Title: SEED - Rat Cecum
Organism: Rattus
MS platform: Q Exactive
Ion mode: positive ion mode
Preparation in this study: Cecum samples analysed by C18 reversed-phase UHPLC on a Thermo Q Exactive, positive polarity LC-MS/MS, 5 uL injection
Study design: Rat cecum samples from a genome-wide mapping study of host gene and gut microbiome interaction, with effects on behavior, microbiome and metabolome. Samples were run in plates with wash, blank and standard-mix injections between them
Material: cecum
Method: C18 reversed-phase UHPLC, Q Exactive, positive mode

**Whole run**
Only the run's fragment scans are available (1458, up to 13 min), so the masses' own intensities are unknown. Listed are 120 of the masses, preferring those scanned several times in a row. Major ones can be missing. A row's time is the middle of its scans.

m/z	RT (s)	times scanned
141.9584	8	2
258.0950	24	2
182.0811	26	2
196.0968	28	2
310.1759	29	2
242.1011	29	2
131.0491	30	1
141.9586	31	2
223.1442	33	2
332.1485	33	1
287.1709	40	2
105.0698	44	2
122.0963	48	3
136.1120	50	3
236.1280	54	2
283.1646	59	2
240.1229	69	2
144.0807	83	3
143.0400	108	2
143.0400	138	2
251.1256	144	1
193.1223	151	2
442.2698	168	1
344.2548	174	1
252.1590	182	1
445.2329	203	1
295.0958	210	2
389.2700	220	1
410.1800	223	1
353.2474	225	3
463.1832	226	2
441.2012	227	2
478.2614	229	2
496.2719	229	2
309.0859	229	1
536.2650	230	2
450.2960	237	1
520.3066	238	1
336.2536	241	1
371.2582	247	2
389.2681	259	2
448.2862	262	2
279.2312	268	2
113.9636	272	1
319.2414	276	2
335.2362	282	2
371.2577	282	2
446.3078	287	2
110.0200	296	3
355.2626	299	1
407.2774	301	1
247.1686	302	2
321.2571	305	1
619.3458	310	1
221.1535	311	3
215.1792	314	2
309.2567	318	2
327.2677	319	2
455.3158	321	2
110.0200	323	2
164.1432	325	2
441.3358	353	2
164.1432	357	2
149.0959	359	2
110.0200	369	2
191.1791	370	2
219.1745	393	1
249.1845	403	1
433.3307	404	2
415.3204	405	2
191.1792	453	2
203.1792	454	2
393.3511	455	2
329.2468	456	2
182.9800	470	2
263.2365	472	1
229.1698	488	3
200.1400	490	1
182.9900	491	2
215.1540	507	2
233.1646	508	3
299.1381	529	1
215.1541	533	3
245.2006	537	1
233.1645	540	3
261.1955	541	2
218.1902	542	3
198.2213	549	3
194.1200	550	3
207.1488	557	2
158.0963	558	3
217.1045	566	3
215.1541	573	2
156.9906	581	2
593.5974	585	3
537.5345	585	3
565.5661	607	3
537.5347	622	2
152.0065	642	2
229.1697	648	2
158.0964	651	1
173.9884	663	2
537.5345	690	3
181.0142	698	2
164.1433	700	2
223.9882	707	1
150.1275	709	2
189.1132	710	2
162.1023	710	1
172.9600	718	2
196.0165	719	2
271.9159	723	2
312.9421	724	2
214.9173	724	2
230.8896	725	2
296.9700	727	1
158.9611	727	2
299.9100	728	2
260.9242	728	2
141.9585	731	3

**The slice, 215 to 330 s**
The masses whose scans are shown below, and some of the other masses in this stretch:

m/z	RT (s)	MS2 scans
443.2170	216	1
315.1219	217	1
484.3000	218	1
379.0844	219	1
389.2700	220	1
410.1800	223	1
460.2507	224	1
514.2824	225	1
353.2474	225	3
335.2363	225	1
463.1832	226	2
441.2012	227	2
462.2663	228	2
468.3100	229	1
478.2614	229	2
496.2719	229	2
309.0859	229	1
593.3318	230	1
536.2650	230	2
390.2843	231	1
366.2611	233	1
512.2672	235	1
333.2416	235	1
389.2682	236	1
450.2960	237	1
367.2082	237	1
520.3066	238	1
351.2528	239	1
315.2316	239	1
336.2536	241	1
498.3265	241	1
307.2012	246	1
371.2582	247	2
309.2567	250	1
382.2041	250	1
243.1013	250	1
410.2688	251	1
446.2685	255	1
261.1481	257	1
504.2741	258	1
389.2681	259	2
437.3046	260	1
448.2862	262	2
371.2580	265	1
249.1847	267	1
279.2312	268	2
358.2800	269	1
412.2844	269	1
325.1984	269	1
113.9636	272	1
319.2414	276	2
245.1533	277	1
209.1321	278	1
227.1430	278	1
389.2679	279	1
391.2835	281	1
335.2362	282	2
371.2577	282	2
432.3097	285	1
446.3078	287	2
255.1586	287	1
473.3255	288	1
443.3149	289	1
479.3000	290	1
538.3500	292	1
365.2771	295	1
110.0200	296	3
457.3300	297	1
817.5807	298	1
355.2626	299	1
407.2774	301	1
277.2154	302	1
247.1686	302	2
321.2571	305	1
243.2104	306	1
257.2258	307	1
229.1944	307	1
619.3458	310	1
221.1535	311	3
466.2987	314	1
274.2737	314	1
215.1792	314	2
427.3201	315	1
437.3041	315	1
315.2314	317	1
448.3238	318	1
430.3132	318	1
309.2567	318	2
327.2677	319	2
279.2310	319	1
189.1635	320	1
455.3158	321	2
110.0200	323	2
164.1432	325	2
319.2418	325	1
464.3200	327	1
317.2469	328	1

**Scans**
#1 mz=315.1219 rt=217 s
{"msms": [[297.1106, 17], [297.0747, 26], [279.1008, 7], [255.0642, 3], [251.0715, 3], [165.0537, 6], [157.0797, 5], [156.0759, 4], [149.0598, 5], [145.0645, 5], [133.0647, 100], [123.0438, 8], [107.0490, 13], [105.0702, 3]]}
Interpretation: C18H19O5+; most likely C18H18O5 as [M+H]+. No structure assigned. Class: Furanoid lignans.
Fragment ions: 297.1106: C18H17O4+ loss of H2O; 279.1008: C18H15O3+ loss of 2 H2O; 165.0537: C9H9O3+ loss of C9H10O2; 149.0598: C9H9O2+ loss of C9H10O3; 145.0645: C10H9O+ loss of C8H10O4; 133.0647: C9H9O+ loss of C9H10O4; 123.0438: C7H7O2+ loss of C11H12O3; 107.0490: C7H7O+
Possible structures for C18H18O5 [M+H]+ (probability): 5-Hydroxyenterolactone, O=C1OCC(Cc2cccc(O)c2)C1Cc1cc(O)cc(O)c1: 0.26; 4'-Hydroxyenterolactone, O=C1OCC(Cc2ccc(O)c(O)c2)C1Cc1cccc(O)c1: 0.10; 4-Hydroxyenterolactone, O=C1OCC(Cc2cccc(O)c2)C1Cc1ccc(O)c(O)c1: 0.08; 6'-Hydroxyenterolactone, O=C1OCC(Cc2cc(O)ccc2O)C1Cc1cccc(O)c1: 0.04; 6-Hydroxyenterolactone, O=C1OCC(Cc2cccc(O)c2)C1Cc1cc(O)ccc1O: 0.04; other: 0.48

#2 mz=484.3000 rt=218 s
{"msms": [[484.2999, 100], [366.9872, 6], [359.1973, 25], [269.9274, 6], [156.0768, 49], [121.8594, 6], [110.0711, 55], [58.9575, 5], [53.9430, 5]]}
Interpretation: C24H42N3O7+; most likely C24H41N3O7 as [M+H]+. No structure assigned. Class: Carboxylic acids and derivatives. A better scan would help confirm this.
Fragment ions: 484.2999: C24H42N3O7+ (precursor); 156.0768: C6H10N3O2+; 110.0711: C5H8N3+

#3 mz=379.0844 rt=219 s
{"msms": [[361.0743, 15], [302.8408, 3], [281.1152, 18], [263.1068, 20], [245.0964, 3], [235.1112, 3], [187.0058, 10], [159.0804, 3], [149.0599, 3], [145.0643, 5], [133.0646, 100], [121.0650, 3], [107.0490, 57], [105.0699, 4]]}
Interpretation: [M+H]+ of C18H18O7S; a weak lead is Enterolactone 3''-sulfate, O=C1OCC(Cc2cccc(OS(=O)(=O)O)c2)C1Cc1cccc(O)c1 or something close to it.
Fragment ions: 361.0743: C18H17O6S+ loss of H2O; 187.0058: C7H7O4S+ loss of C11H12O3; 145.0643: C10H9O+; 133.0646: C9H9O+; 107.0490: C7H7O+

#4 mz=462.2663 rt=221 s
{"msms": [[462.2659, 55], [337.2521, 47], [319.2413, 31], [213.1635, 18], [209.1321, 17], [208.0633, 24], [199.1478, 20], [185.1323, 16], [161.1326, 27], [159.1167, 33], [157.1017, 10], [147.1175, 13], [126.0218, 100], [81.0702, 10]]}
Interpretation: Ion formula probably C26H40NO4S+.
Fragment ions: 462.2659: C26H40NO4S+ (precursor); 337.2521: C24H33O+ loss of C2H7NO3S; 319.2413: C24H31+; 213.1635: C16H21+; 209.1321: C16H17+; 208.0633: C7H14NO4S+; 199.1478: C15H19+; 185.1323: C14H17+; 161.1326: C12H17+; 159.1167: C12H15+; 157.1017: C12H13+; 147.1175: C11H15+; 126.0218: C2H8NO3S+; 81.0702: C6H9+

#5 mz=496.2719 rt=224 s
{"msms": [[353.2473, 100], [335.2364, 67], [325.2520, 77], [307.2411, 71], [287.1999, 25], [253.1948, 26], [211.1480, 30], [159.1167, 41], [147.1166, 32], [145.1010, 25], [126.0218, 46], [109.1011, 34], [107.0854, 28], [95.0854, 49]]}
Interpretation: Ion formula C26H42NO6S+; adduct and structure open. Class: Steroids and steroid derivatives.
Fragment ions: 353.2473: C24H33O2+; 335.2364: C24H31O+; 325.2520: C23H33O+ loss of C3H9NO5S; 307.2411: C23H31+; 287.1999: C19H27O2+; 253.1948: C19H25+; 211.1480: C16H19+; 159.1167: C12H15+; 147.1166: C11H15+; 145.1010: C11H13+; 126.0218: C2H8NO3S+; 109.1011: C8H13+; 107.0854: C8H11+; 95.0854: C7H11+

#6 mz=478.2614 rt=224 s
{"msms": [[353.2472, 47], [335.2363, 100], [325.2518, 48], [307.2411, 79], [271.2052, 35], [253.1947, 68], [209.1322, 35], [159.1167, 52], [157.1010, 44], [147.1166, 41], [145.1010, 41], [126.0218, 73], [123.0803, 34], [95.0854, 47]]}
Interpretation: Ion formula C26H40NO5S+; adduct and structure open. Class: Steroids and steroid derivatives. May be an in-source fragment.
Fragment ions: 353.2472: C24H33O2+ loss of C2H7NO3S; 335.2363: C24H31O+; 325.2518: C23H33O+ loss of C3H7NO4S; 307.2411: C23H31+ loss of C3H9NO5S; 271.2052: C19H27O+; 253.1947: C19H25+; 209.1322: C16H17+; 159.1167: C12H15+; 157.1010: C12H13+; 147.1166: C11H15+; 145.1010: C11H13+; 126.0218: C2H8NO3S+; 123.0803: C8H11O+; 95.0854: C7H11+

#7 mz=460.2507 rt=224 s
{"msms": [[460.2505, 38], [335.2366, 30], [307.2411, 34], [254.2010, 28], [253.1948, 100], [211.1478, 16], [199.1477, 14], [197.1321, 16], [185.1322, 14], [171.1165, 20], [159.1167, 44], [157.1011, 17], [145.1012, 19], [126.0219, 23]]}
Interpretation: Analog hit: (((3a,7a,12a)-3,7,12-trihydroxy-24-oxocholan-22-en-24-yl)amino)ethanesulfonic acid | CC(C=CC(=O)NCCS(=O)(=O)O)C1CCC2C3C(O)CC4CC(O)CCC4(C)C3CC(O)C12C | [M+H-2H2O]+ | delta -18.0106 | -H2O. That gives C26H38NO4S+. Treat the relationship as a lead only.
Fragment ions: 460.2505: C26H38NO4S+ (precursor); 335.2366: C24H31O+ loss of C2H7NO3S; 307.2411: C23H31+ loss of C3H7NO4S; 253.1948: C19H25+; 211.1478: C16H19+; 199.1477: C15H19+; 197.1321: C15H17+; 185.1322: C14H17+; 171.1165: C13H15+; 159.1167: C12H15+; 157.1011: C12H13+; 145.1012: C11H13+; 126.0219: C2H8NO3S+

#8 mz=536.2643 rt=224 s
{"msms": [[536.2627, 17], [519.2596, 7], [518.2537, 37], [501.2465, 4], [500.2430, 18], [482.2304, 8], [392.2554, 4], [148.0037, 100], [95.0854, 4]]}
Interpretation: C26H43NNaO7S+; most likely C26H43NO7S as [M+Na]+. No structure assigned. Class: Steroids and steroid derivatives.
Fragment ions: 536.2627: C26H43NNaO7S+ (precursor); 518.2537: C26H41NNaO6S+ loss of H2O
Possible structures for C26H43NO7S [M+Na]+ (probability): 7-oxo-taurodeoxycholate, CC(CCC(=O)NCCS(=O)(=O)O)C1CCC2C3C(=O)CC4CC(O)CCC4(C)C3CC(O)C12C: 0.10; other: 0.90

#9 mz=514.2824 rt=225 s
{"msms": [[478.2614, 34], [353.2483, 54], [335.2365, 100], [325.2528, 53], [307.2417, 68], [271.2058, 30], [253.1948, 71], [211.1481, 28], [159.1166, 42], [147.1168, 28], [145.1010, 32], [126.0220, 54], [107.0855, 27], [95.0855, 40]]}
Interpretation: C26H44NO7S+; most likely C26H43NO7S as [M+H]+. No structure assigned. Class: Steroids and steroid derivatives.
Fragment ions: 478.2614: C26H40NO5S+ loss of 2 H2O; 353.2483: C24H33O2+; 335.2365: C24H31O+; 325.2528: C23H33O+; 307.2417: C23H31+; 271.2058: C19H27O+; 253.1948: C19H25+; 211.1481: C16H19+; 159.1166: C12H15+; 147.1168: C11H15+; 145.1010: C11H13+; 126.0220: C2H8NO3S+; 107.0855: C8H11+; 95.0855: C7H11+
Possible structures for C26H43NO7S [M+H]+ (probability): CC(=CCC(=O)NCCS(=O)(=O)O)C1CCC2C3C(O)C(O)C4CC(O)CCC4(C)C3CCC12C (in silico): 0.20; CC(C=CC(=O)NCCS(=O)(=O)O)C1CCC2C3C(O)CC4CC(O)CCC4(C)C3CC(O)C12C (in silico): 0.03; other: 0.77

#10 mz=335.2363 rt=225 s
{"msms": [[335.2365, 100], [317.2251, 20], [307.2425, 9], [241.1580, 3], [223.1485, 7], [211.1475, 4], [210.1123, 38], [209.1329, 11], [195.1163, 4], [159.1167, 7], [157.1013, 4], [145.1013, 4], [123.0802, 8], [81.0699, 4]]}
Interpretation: Ion formula probably C24H31O+. A better scan would help confirm this.
Fragment ions: 335.2365: C24H31O+ (precursor); 317.2251: C24H29+ loss of H2O; 307.2425: C23H31+ loss of CO; 241.1580: C17H21O+ loss of C7H10; 223.1485: C17H19+ loss of C7H12O; 211.1475: C16H19+ loss of C8H12O; 209.1329: C16H17+ loss of C8H14O; 195.1163: C15H15+ loss of C9H16O; 159.1167: C12H15+ loss of C12H16O; 157.1013: C12H13+ loss of C12H18O; 145.1013: C11H13+ loss of C13H18O; 123.0802: C8H11O+; 81.0699: C6H9+

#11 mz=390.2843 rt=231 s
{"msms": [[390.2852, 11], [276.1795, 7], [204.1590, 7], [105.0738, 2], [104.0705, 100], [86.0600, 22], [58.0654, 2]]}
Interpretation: Level 4: C20H40NO6+.
Fragment ions: 390.2852: C20H40NO6+ (precursor); 276.1795: C13H26NO5+ loss of C7H14O; 204.1590: C10H22NO3+ loss of C10H18O3; 104.0705: C4H10NO2+; 86.0600: C4H8NO+

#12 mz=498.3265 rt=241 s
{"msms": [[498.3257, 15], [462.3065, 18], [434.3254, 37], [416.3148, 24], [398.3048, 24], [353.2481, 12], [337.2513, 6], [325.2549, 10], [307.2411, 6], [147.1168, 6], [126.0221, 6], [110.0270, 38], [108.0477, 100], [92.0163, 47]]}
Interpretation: C27H48NO5S+; most likely C27H47NO5S as [M+H]+. No structure assigned. Class: Steroids and steroid derivatives.
Fragment ions: 498.3257: C27H48NO5S+ (precursor); 434.3254: C26H44NO4+ loss of CH4OS; 416.3148: C26H42NO3+; 398.3048: C26H40NO2+; 353.2481: C24H33O2+; 337.2513: C24H33O+; 325.2549: C20H37OS+ loss of C7H11NO4; 147.1168: C11H15+; 126.0221: C2H8NO3S+; 110.0270: C2H8NO2S+; 108.0477: C3H10NOS+; 92.0163: C2H6NOS+
Possible structures for C27H47NO5S [M+H]+ (probability): CC(CCC(=O)NCCS(C)=O)C1CCC2C3C(O)CC4CC(O)CCC4(C)C3CC(O)C12C: 0.15; CC(CCC(=O)NCCS(C)=O)C1CCC2C3C(O)C(O)C4CC(O)CCC4(C)C3CCC12C (in silico): 0.07; other: 0.78

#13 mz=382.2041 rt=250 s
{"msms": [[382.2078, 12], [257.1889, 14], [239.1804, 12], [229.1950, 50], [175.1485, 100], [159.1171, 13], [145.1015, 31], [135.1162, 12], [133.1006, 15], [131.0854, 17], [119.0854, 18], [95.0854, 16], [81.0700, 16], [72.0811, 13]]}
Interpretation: Ion formula probably C20H32NO4S+.
Fragment ions: 382.2078: C20H32NO4S+ (precursor); 257.1889: C18H25O+ loss of C2H7NO3S; 239.1804: C18H23+; 229.1950: C17H25+ loss of C3H7NO4S; 175.1485: C13H19+; 159.1171: C12H15+; 145.1015: C11H13+; 135.1162: C10H15+; 133.1006: C10H13+; 131.0854: C10H11+; 119.0854: C9H11+; 95.0854: C7H11+; 81.0700: C6H9+; 72.0811: C4H10N+

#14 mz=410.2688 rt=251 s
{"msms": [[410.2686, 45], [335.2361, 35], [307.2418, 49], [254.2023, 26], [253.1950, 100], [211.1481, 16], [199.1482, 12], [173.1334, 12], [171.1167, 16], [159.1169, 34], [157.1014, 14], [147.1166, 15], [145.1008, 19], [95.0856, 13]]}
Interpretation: Ion formula C26H36NO3+; adduct and structure open. Class: Steroids and steroid derivatives.
Fragment ions: 410.2686: C26H36NO3+ (precursor); 335.2361: C24H31O+ loss of C2H5NO2; 307.2418: C23H31+ loss of C3H5NO3; 254.2023: C19H26+•; 253.1950: C19H25+ loss of C7H11NO3; 211.1481: C16H19+ loss of C10H17NO3; 199.1482: C15H19+; 171.1167: C13H15+; 159.1169: C12H15+; 157.1014: C12H13+; 147.1166: C11H15+; 145.1008: C11H13+; 95.0856: C7H11+

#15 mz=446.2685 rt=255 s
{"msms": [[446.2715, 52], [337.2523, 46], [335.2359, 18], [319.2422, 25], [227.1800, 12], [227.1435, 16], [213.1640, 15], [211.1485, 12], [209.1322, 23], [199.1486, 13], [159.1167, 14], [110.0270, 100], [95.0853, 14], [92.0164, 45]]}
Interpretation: Fragments with one fitting formula: 159.1167 C12H15+, 95.0853 C7H11+. Formula: undetermined. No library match.

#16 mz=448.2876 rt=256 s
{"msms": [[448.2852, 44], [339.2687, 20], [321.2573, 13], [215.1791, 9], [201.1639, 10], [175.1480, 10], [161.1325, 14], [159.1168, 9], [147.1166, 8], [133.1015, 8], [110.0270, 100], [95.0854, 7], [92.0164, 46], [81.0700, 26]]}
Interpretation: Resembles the [M+H-2H2O]+ spectrum of (((7a,12b)-7,12-dihydroxy-24-oxocholan-24-yl)amino)ethanesulfonic acid (CC(CCC(=O)NCCS(=O)(=O)O)C1CCC2C3C(O)CC4CCCCC4(C)C3CC(O)C12C, m/z 464.2829); the precursor differs by -O. Ion formula C26H42NO3S+. The link is tentative.
Fragment ions: 448.2852: C26H42NO3S+ (precursor); 339.2687: C24H35O+ loss of C2H7NO2S; 321.2573: C24H33+; 215.1791: C16H23+; 201.1639: C15H21+; 175.1480: C13H19+; 161.1325: C12H17+; 159.1168: C12H15+; 147.1166: C11H15+; 133.1015: C10H13+; 110.0270: C2H8NO2S+; 95.0854: C7H11+; 92.0164: C2H6NOS+; 81.0700: C6H9+

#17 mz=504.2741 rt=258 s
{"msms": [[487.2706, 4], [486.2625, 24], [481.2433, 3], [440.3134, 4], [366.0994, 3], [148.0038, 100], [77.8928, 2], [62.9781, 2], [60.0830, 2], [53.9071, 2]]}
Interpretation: Ion formula probably C26H43NNaO5S+. Class: Steroids and steroid derivatives.
Fragment ions: 486.2625: C26H41NNaO4S+ loss of H2O
Possible structures for C26H43NO5S [M+Na]+ (probability): CC(CCC(=O)NCCS(=O)(=O)O)C1CCC2C3CC=C4CC(O)CCC4(C)C3CCC12C: 0.17; other: 0.83

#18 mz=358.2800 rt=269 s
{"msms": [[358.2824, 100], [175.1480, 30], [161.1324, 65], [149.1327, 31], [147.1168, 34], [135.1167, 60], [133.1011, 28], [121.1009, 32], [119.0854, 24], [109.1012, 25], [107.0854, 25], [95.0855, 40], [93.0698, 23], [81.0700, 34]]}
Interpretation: Fragments with one fitting formula: 149.1327 C11H17+, 147.1168 C11H15+, 135.1167 C10H15+, 133.1011 C10H13+, 121.1009 C9H13+, 119.0854 C9H11+, 109.1012 C8H13+, 107.0854 C8H11+, 95.0855 C7H11+, 93.0698 C7H9+, 81.0700 C6H9+. Formula: undetermined. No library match.

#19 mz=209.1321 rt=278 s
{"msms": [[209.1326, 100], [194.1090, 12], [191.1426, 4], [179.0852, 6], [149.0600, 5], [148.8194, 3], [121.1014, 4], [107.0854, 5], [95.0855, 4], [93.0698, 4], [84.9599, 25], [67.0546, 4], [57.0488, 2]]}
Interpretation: Ion formula C16H17+; adduct and structure open. A better scan would help confirm this.
Fragment ions: 209.1326: C16H17+ (precursor); 194.1090: C15H14+•; 179.0852: C14H11+ loss of C2H6; 121.1014: C9H13+ loss of C7H4; 107.0854: C8H11+ loss of C8H6; 95.0855: C7H11+ loss of C9H6; 93.0698: C7H9+ loss of C9H8; 67.0546: C5H7+ loss of C11H10

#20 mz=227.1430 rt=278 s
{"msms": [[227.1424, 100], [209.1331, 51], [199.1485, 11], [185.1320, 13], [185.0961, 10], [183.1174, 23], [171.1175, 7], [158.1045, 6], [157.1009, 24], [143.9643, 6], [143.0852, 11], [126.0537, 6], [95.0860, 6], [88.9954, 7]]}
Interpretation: Ion formula C16H19O+; adduct and structure open.
Fragment ions: 227.1424: C16H19O+ (precursor); 209.1331: C16H17+ loss of H2O; 199.1485: C15H19+ loss of CO; 185.1320: C14H17+ loss of C2H2O; 185.0961: C13H13O+ loss of C3H6; 183.1174: C14H15+ loss of C2H4O; 171.1175: C13H15+ loss of C3H4O; 157.1009: C12H13+ loss of C4H6O; 143.0852: C11H11+ loss of C5H8O; 95.0860: C7H11+ loss of C9H8O

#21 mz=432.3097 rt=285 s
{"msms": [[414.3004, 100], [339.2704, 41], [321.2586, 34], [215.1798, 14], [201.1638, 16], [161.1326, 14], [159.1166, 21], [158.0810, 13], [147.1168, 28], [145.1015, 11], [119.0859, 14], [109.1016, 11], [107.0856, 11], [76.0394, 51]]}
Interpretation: [M+H-H2O]+ of C26H43NO5: Glycoursodeoxycholic acid, CC(CCC(=O)NCC(=O)O)C1CCC2C3C(O)CC4CC(O)CCC4(C)C3CCC12C, or an isomer much like it. Class: Steroids and steroid derivatives.
Fragment ions: 414.3004: C26H40NO3+ loss of H2O; 321.2586: C24H33+; 215.1798: C16H23+; 201.1638: C15H21+; 161.1326: C12H17+; 159.1166: C12H15+; 158.0810: C7H12NO3+; 147.1168: C11H15+; 145.1015: C11H13+; 119.0859: C9H11+; 109.1016: C8H13+; 107.0856: C8H11+; 76.0394: C2H6NO2+
Possible structures (probability): Glycoursodeoxycholic acid, CC(CCC(=O)NCC(=O)O)C1CCC2C3C(O)CC4CC(O)CCC4(C)C3CCC12C as [M+H-H2O]+: 0.36; CC(CCC(=O)NCC(=O)O)C1CCC2C3CC=C4CC(O)CCC4(C)C3CCC12C as [M+H]+: 0.09; glycodeoxycholic acid, CC(CCC(=O)NCC(=O)O)C1CCC2C3CCC4CC(O)CCC4(C)C3CC(O)C12C as [M+H-H2O]+: 0.08; Glycohyodeoxycholic acid, CC(CCC(=O)NCC(=O)O)C1CCC2C3CC(O)C4CC(O)CCC4(C)C3CCC12C as [M+H-H2O]+: 0.05; other: 0.42

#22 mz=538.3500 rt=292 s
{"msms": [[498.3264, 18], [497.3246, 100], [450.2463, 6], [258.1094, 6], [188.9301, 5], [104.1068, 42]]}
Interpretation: Ion formula C26H53NO8P+; adduct and structure open. Class: Glycerophospholipids.
Fragment ions: 497.3246: C24H50O8P+ loss of C2H3N; 258.1094: C8H21NO6P+; 104.1068: C5H14NO+

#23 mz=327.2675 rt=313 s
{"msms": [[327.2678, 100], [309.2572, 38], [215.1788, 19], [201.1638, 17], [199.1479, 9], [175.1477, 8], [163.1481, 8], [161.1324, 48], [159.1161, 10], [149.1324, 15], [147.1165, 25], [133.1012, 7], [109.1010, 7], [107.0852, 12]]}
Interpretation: Ion formula C23H35O+; adduct and structure open. Class: Steroids and steroid derivatives.
Fragment ions: 327.2678: C23H35O+ (precursor); 309.2572: C23H33+ loss of H2O; 215.1788: C16H23+ loss of C7H12O; 201.1638: C15H21+ loss of C8H14O; 199.1479: C15H19+ loss of C8H16O; 175.1477: C13H19+ loss of C10H16O; 163.1481: C12H19+ loss of C11H16O; 161.1324: C12H17+ loss of C11H18O; 159.1161: C12H15+ loss of C11H20O; 149.1324: C11H17+ loss of C12H18O; 147.1165: C11H15+ loss of C12H20O; 133.1012: C10H13+ loss of C13H22O; 109.1010: C8H13+; 107.0852: C8H11+
Possible structures for C23H34O [M+H]+ (probability): C=C1C=CCC23CCC4C(CCC5CC(O)CCC54C)C2CCC13: 0.07; C#CC(C)C1CCC2C3CC=C4CC(O)CCC4(C)C3CCC12C: 0.06; CC1CC(O)CC2CCC3=C4CCC5CCCCC5C4=CCC3C12: 0.03; other: 0.84

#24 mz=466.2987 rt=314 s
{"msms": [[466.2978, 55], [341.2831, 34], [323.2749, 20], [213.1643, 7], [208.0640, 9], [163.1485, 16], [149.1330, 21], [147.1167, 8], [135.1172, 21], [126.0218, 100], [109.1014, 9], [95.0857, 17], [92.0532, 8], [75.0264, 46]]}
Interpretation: Ion formula C26H44NO4S+; adduct and structure open. Class: Steroids and steroid derivatives.
Fragment ions: 466.2978: C26H44NO4S+ (precursor); 341.2831: C24H37O+ loss of C2H7NO3S; 213.1643: C16H21+; 208.0640: C7H14NO4S+; 163.1485: C12H19+; 149.1330: C11H17+; 147.1167: C11H15+; 135.1172: C10H15+; 126.0218: C2H8NO3S+; 109.1014: C8H13+; 95.0857: C7H11+; 92.0532: C3H10NS+; 75.0264: C3H7S+

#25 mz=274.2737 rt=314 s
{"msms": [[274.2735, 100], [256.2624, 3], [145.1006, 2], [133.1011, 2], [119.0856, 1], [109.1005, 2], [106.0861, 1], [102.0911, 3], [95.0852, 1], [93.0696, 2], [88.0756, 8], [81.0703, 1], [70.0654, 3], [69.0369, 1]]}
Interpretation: Ion formula C16H36NO2+; adduct and structure open. Class: Fatty Acyls.
Fragment ions: 274.2735: C16H36NO2+ (precursor); 256.2624: C16H34NO+ loss of H2O; 109.1005: C8H13+; 95.0852: C7H11+; 93.0696: C7H9+; 81.0703: C6H9+

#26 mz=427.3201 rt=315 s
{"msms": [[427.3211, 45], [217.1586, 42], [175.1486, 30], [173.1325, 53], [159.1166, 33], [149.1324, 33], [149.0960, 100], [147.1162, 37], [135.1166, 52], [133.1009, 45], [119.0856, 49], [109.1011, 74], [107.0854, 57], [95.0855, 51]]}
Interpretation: Ion formula C28H43O3+; adduct and structure open.
Fragment ions: 427.3211: C28H43O3+ (precursor); 217.1586: C15H21O+; 175.1486: C13H19+; 173.1325: C13H17+; 159.1166: C12H15+; 149.1324: C11H17+; 149.0960: C10H13O+; 147.1162: C11H15+; 135.1166: C10H15+; 133.1009: C10H13+; 119.0856: C9H11+; 109.1011: C8H13+; 107.0854: C8H11+; 95.0855: C7H11+

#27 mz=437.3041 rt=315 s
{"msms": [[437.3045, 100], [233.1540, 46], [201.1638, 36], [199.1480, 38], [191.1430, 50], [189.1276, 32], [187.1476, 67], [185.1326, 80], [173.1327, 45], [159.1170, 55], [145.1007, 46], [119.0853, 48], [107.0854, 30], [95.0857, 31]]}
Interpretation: Ion formula C29H41O3+; adduct and structure open.
Fragment ions: 437.3045: C29H41O3+ (precursor); 233.1540: C15H21O2+; 201.1638: C15H21+; 199.1480: C15H19+; 191.1430: C13H19O+; 189.1276: C13H17O+; 187.1476: C14H19+; 185.1326: C14H17+; 173.1327: C13H17+; 159.1170: C12H15+; 145.1007: C11H13+; 119.0853: C9H11+; 107.0854: C8H11+; 95.0857: C7H11+

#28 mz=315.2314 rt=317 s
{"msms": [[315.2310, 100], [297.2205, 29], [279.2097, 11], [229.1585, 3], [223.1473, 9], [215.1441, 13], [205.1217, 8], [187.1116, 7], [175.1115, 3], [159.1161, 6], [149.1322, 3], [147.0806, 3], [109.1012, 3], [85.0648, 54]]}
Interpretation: Ion formula C21H31O2+; adduct and structure open. Class: Steroids and steroid derivatives.
Fragment ions: 315.2310: C21H31O2+ (precursor); 297.2205: C21H29O+ loss of H2O; 279.2097: C21H27+ loss of 2 H2O; 229.1585: C16H21O+ loss of C5H10O; 205.1217: C13H17O2+ loss of C8H14; 187.1116: C13H15O+ loss of C8H16O; 175.1115: C12H15O+ loss of C9H16O; 159.1161: C12H15+ loss of C9H16O2; 149.1322: C11H17+ loss of C10H14O2; 147.0806: C10H11O+ loss of C11H20O; 109.1012: C8H13+; 85.0648: C5H9O+

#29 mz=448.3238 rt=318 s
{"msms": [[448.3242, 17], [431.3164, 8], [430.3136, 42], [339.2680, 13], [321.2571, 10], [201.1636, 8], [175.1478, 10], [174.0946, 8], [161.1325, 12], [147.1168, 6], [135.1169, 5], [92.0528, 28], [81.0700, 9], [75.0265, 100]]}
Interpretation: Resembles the [M+H-H2O]+ spectrum of Met-HDCA (CSCCC(NC(=O)CCC(C)C1CCC2C3CC(O)C4CC(O)CCC4(C)C3CCC12C)C(=O)O, m/z 506.3299); the precursor differs by -C2H2O2. That gives C27H46NO2S+. The scaffold is a hypothesis.
Fragment ions: 448.3242: C27H46NO2S+ (precursor); 430.3136: C27H44NOS+ loss of H2O; 339.2680: C24H35O+; 321.2571: C24H33+; 201.1636: C15H21+; 175.1478: C13H19+; 174.0946: C8H16NOS+; 161.1325: C12H17+; 147.1168: C11H15+; 135.1169: C10H15+; 92.0528: C3H10NS+; 81.0700: C6H9+; 75.0265: C3H7S+

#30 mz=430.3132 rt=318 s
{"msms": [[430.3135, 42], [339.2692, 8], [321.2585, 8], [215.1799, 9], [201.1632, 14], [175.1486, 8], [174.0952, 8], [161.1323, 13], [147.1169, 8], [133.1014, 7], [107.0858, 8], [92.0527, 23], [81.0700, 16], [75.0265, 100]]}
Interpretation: Ion formula probably C27H44NOS+.
Fragment ions: 430.3135: C27H44NOS+ (precursor); 339.2692: C24H35O+ loss of C3H9NS; 321.2585: C24H33+; 215.1799: C16H23+; 201.1632: C15H21+; 175.1486: C13H19+; 174.0952: C8H16NOS+; 161.1323: C12H17+; 147.1169: C11H15+; 133.1014: C10H13+; 107.0858: C8H11+; 92.0527: C3H10NS+; 81.0700: C6H9+; 75.0265: C3H7S+

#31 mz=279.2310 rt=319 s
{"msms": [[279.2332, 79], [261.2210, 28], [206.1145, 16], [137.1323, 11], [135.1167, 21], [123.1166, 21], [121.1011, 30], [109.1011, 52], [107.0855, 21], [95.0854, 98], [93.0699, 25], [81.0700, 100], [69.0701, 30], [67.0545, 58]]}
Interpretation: Ion formula C18H31O2+; adduct and structure open. Class: Fatty Acyls.
Fragment ions: 279.2332: C18H31O2+ (precursor); 261.2210: C18H29O+ loss of H2O; 137.1323: C10H17+ loss of C8H14O2; 135.1167: C10H15+ loss of C8H16O2; 123.1166: C9H15+ loss of C9H16O2; 121.1011: C9H13+ loss of C9H18O2; 109.1011: C8H13+ loss of C10H18O2; 107.0855: C8H11+ loss of C10H20O2; 95.0854: C7H11+ loss of C11H20O2; 93.0699: C7H9+ loss of C11H22O2; 81.0700: C6H9+ loss of C12H22O2; 69.0701: C5H9+; 67.0545: C5H7+

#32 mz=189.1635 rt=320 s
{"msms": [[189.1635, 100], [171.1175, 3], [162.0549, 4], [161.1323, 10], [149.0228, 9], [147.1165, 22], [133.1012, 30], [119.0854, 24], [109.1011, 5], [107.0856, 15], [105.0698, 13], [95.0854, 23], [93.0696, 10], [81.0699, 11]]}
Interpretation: Ion formula C14H21+; adduct and structure open.
Fragment ions: 189.1635: C14H21+ (precursor); 161.1323: C12H17+ loss of C2H4; 147.1165: C11H15+ loss of C3H6; 133.1012: C10H13+ loss of C4H8; 119.0854: C9H11+ loss of C5H10; 109.1011: C8H13+ loss of C6H8; 107.0856: C8H11+ loss of C6H10; 105.0698: C8H9+ loss of C6H12; 95.0854: C7H11+ loss of C7H10; 93.0696: C7H9+ loss of C7H12; 81.0699: C6H9+ loss of C8H12

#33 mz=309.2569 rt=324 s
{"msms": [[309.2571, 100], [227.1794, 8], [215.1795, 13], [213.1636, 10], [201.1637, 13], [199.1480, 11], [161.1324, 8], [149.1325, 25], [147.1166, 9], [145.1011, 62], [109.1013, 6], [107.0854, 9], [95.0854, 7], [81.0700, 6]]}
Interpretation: Ion formula C23H33+; adduct and structure open. May be an in-source fragment.
Fragment ions: 309.2571: C23H33+ (precursor); 227.1794: C17H23+ loss of C6H10; 215.1795: C16H23+ loss of C7H10; 213.1636: C16H21+ loss of C7H12; 201.1637: C15H21+ loss of C8H12; 199.1480: C15H19+ loss of C8H14; 161.1324: C12H17+ loss of C11H16; 149.1325: C11H17+ loss of C12H16; 147.1166: C11H15+ loss of C12H18; 145.1011: C11H13+ loss of C12H20; 109.1013: C8H13+; 107.0854: C8H11+; 95.0854: C7H11+; 81.0700: C6H9+

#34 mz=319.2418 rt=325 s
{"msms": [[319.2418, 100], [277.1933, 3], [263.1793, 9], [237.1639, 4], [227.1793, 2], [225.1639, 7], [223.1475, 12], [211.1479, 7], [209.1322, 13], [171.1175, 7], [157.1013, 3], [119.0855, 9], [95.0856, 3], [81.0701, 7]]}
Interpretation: Ion formula C24H31+; adduct and structure open.
Fragment ions: 319.2418: C24H31+ (precursor); 263.1793: C20H23+ loss of C4H8; 237.1639: C18H21+ loss of C6H10; 227.1793: C17H23+ loss of C7H8; 225.1639: C17H21+ loss of C7H10; 223.1475: C17H19+ loss of C7H12; 211.1479: C16H19+ loss of C8H12; 209.1322: C16H17+ loss of C8H14; 171.1175: C13H15+ loss of C11H16; 157.1013: C12H13+ loss of C12H18; 119.0855: C9H11+; 95.0856: C7H11+; 81.0701: C6H9+

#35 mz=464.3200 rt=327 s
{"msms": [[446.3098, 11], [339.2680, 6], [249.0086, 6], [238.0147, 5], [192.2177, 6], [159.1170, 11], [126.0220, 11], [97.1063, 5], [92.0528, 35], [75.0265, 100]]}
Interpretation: C27H46NO3S+; most likely C27H45NO3S as [M+H]+. No structure assigned. Class: Steroids and steroid derivatives.
Fragment ions: 446.3098: C27H44NO2S+ loss of H2O; 339.2680: C24H35O+; 159.1170: C12H15+; 126.0220: C2H8NO3S+; 92.0528: C3H10NS+; 75.0265: C3H7S+
Possible structures for C27H45NO3S [M+H]+ (probability): CSCCNC(=O)CCC(C)C1CCC2C3C(=O)CC4CC(O)CCC4(C)C3CCC12C (in silico): 0.15; other: 0.85

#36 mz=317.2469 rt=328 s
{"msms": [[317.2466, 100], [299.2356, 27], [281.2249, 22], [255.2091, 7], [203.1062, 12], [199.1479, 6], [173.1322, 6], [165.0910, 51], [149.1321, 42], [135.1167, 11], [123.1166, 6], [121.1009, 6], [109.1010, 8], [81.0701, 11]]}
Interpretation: C21H33O2+; most likely C21H32O2 as [M+H]+. No structure assigned.
Fragment ions: 317.2466: C21H33O2+ (precursor); 299.2356: C21H31O+ loss of H2O; 203.1062: C13H15O2+ loss of C8H18; 199.1479: C15H19+ loss of C6H14O2; 173.1322: C13H17+ loss of C8H16O2; 165.0910: C10H13O2+ loss of C11H20; 149.1321: C11H17+ loss of C10H16O2; 135.1167: C10H15+ loss of C11H18O2; 123.1166: C9H15+ loss of C12H18O2; 121.1009: C9H13+ loss of C12H20O2; 109.1010: C8H13+; 81.0701: C6H9+
Possible structures for C21H32O2 [M+H]+ (probability): CC12CCC3C(CCC4CCCCC43C)C1CCC2=CC(=O)O: 0.17; pregnenolone, CC(=O)C1CCC2C3CC=C4CC(O)CCC4(C)C3CCC12C: 0.10; CC1CC23CCC4C(C)(C)C(C(=O)O)=CCC4(C)C2CCC1C3: 0.07; C=CC12CCC(O)CC1=CCC1C2CCC2(C)C1CCC2(C)O: 0.04; other: 0.62

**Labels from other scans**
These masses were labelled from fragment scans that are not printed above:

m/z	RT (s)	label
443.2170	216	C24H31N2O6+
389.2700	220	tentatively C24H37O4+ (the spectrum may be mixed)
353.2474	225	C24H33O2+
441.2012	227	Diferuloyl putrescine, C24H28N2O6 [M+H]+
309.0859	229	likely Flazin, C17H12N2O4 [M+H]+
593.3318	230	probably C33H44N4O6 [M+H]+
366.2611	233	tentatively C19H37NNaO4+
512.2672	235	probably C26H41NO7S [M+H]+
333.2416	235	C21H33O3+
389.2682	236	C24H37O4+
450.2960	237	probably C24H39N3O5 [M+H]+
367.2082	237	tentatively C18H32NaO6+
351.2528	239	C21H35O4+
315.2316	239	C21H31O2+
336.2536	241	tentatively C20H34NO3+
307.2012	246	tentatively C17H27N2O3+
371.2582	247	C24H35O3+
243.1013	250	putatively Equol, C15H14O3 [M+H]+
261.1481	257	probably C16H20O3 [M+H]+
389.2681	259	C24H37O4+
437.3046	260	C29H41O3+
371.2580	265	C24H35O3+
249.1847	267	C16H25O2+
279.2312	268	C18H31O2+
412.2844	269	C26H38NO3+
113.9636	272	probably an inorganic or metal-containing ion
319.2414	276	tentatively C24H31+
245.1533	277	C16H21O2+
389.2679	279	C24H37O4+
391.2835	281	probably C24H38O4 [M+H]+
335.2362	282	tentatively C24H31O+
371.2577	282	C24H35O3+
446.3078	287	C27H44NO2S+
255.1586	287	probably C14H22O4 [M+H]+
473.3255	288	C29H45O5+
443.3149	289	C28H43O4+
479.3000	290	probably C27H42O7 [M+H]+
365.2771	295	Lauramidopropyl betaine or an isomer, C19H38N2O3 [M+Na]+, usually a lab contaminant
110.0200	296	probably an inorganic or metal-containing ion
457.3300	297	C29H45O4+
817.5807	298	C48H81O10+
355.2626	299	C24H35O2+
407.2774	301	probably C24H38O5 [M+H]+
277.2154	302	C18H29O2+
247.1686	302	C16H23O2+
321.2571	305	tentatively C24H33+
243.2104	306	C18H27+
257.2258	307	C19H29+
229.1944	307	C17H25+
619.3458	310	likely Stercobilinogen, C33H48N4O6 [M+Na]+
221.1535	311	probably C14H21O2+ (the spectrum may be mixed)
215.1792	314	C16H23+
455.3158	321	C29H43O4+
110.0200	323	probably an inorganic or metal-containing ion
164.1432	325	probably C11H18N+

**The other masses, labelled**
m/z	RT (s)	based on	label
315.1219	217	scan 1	probably C18H18O5 [M+H]+
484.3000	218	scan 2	probably C24H41N3O7 [M+H]+
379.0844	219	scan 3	tentatively Enterolactone 3''-sulfate or an isomer, C18H18O7S [M+H]+
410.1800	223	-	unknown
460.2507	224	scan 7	C26H38NO4S+
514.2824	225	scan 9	probably C26H43NO7S [M+H]+
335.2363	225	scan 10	tentatively C24H31O+
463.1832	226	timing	probably [M+Na]+ of the molecule that gives 441.2012 (Diferuloyl putrescine)
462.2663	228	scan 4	tentatively C26H40NO4S+
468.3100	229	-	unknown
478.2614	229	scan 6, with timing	probably [M+H-2H2O]+ of the molecule that gives 514.2824 (C26H43NO7S)
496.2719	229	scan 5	C26H42NO6S+
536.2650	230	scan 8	probably C26H43NO7S [M+Na]+
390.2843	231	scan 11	C20H40NO6+
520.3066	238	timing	probably [M+Na]+ of the molecule that gives 498.3265 (C27H47NO5S)
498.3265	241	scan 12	probably C27H47NO5S [M+H]+
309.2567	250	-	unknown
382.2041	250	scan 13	tentatively C20H32NO4S+
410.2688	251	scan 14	C26H36NO3+
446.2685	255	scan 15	unknown
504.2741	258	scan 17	tentatively C26H43NNaO5S+
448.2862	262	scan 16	C26H42NO3S+
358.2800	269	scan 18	unknown
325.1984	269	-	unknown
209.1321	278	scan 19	probably C16H17+
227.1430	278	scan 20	C16H19O+
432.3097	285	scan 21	Glycoursodeoxycholic acid or an isomer, C26H43NO5 [M+H-H2O]+
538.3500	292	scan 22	C26H53NO8P+
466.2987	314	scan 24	C26H44NO4S+
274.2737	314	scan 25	C16H36NO2+
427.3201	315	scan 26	C28H43O3+
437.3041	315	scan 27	C29H41O3+
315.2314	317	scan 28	C21H31O2+
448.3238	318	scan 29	C27H46NO2S+
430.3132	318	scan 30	tentatively C27H44NOS+
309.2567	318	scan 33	probably C23H33+
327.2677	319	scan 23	C23H35O+
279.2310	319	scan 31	C18H31O2+
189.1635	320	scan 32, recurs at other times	C14H21+ (perhaps background, or a peak's tail)
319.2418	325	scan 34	C24H31+
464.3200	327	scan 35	probably C27H45NO3S [M+H]+
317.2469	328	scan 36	probably C21H32O2 [M+H]+

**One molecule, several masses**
- At 225 s, 2 masses probably come from one molecule, C26H43NO7S: 514.2824 [M+H]+ and 478.2614 [M+H-2H2O]+.
- At 227 s, 2 masses probably come from one molecule, Diferuloyl putrescine (C24H28N2O6): 441.2012 [M+H]+ and 463.1832 [M+Na]+.
- At 241 s, 2 masses probably come from one molecule, C27H47NO5S: 498.3265 [M+H]+ and 520.3066 [M+Na]+.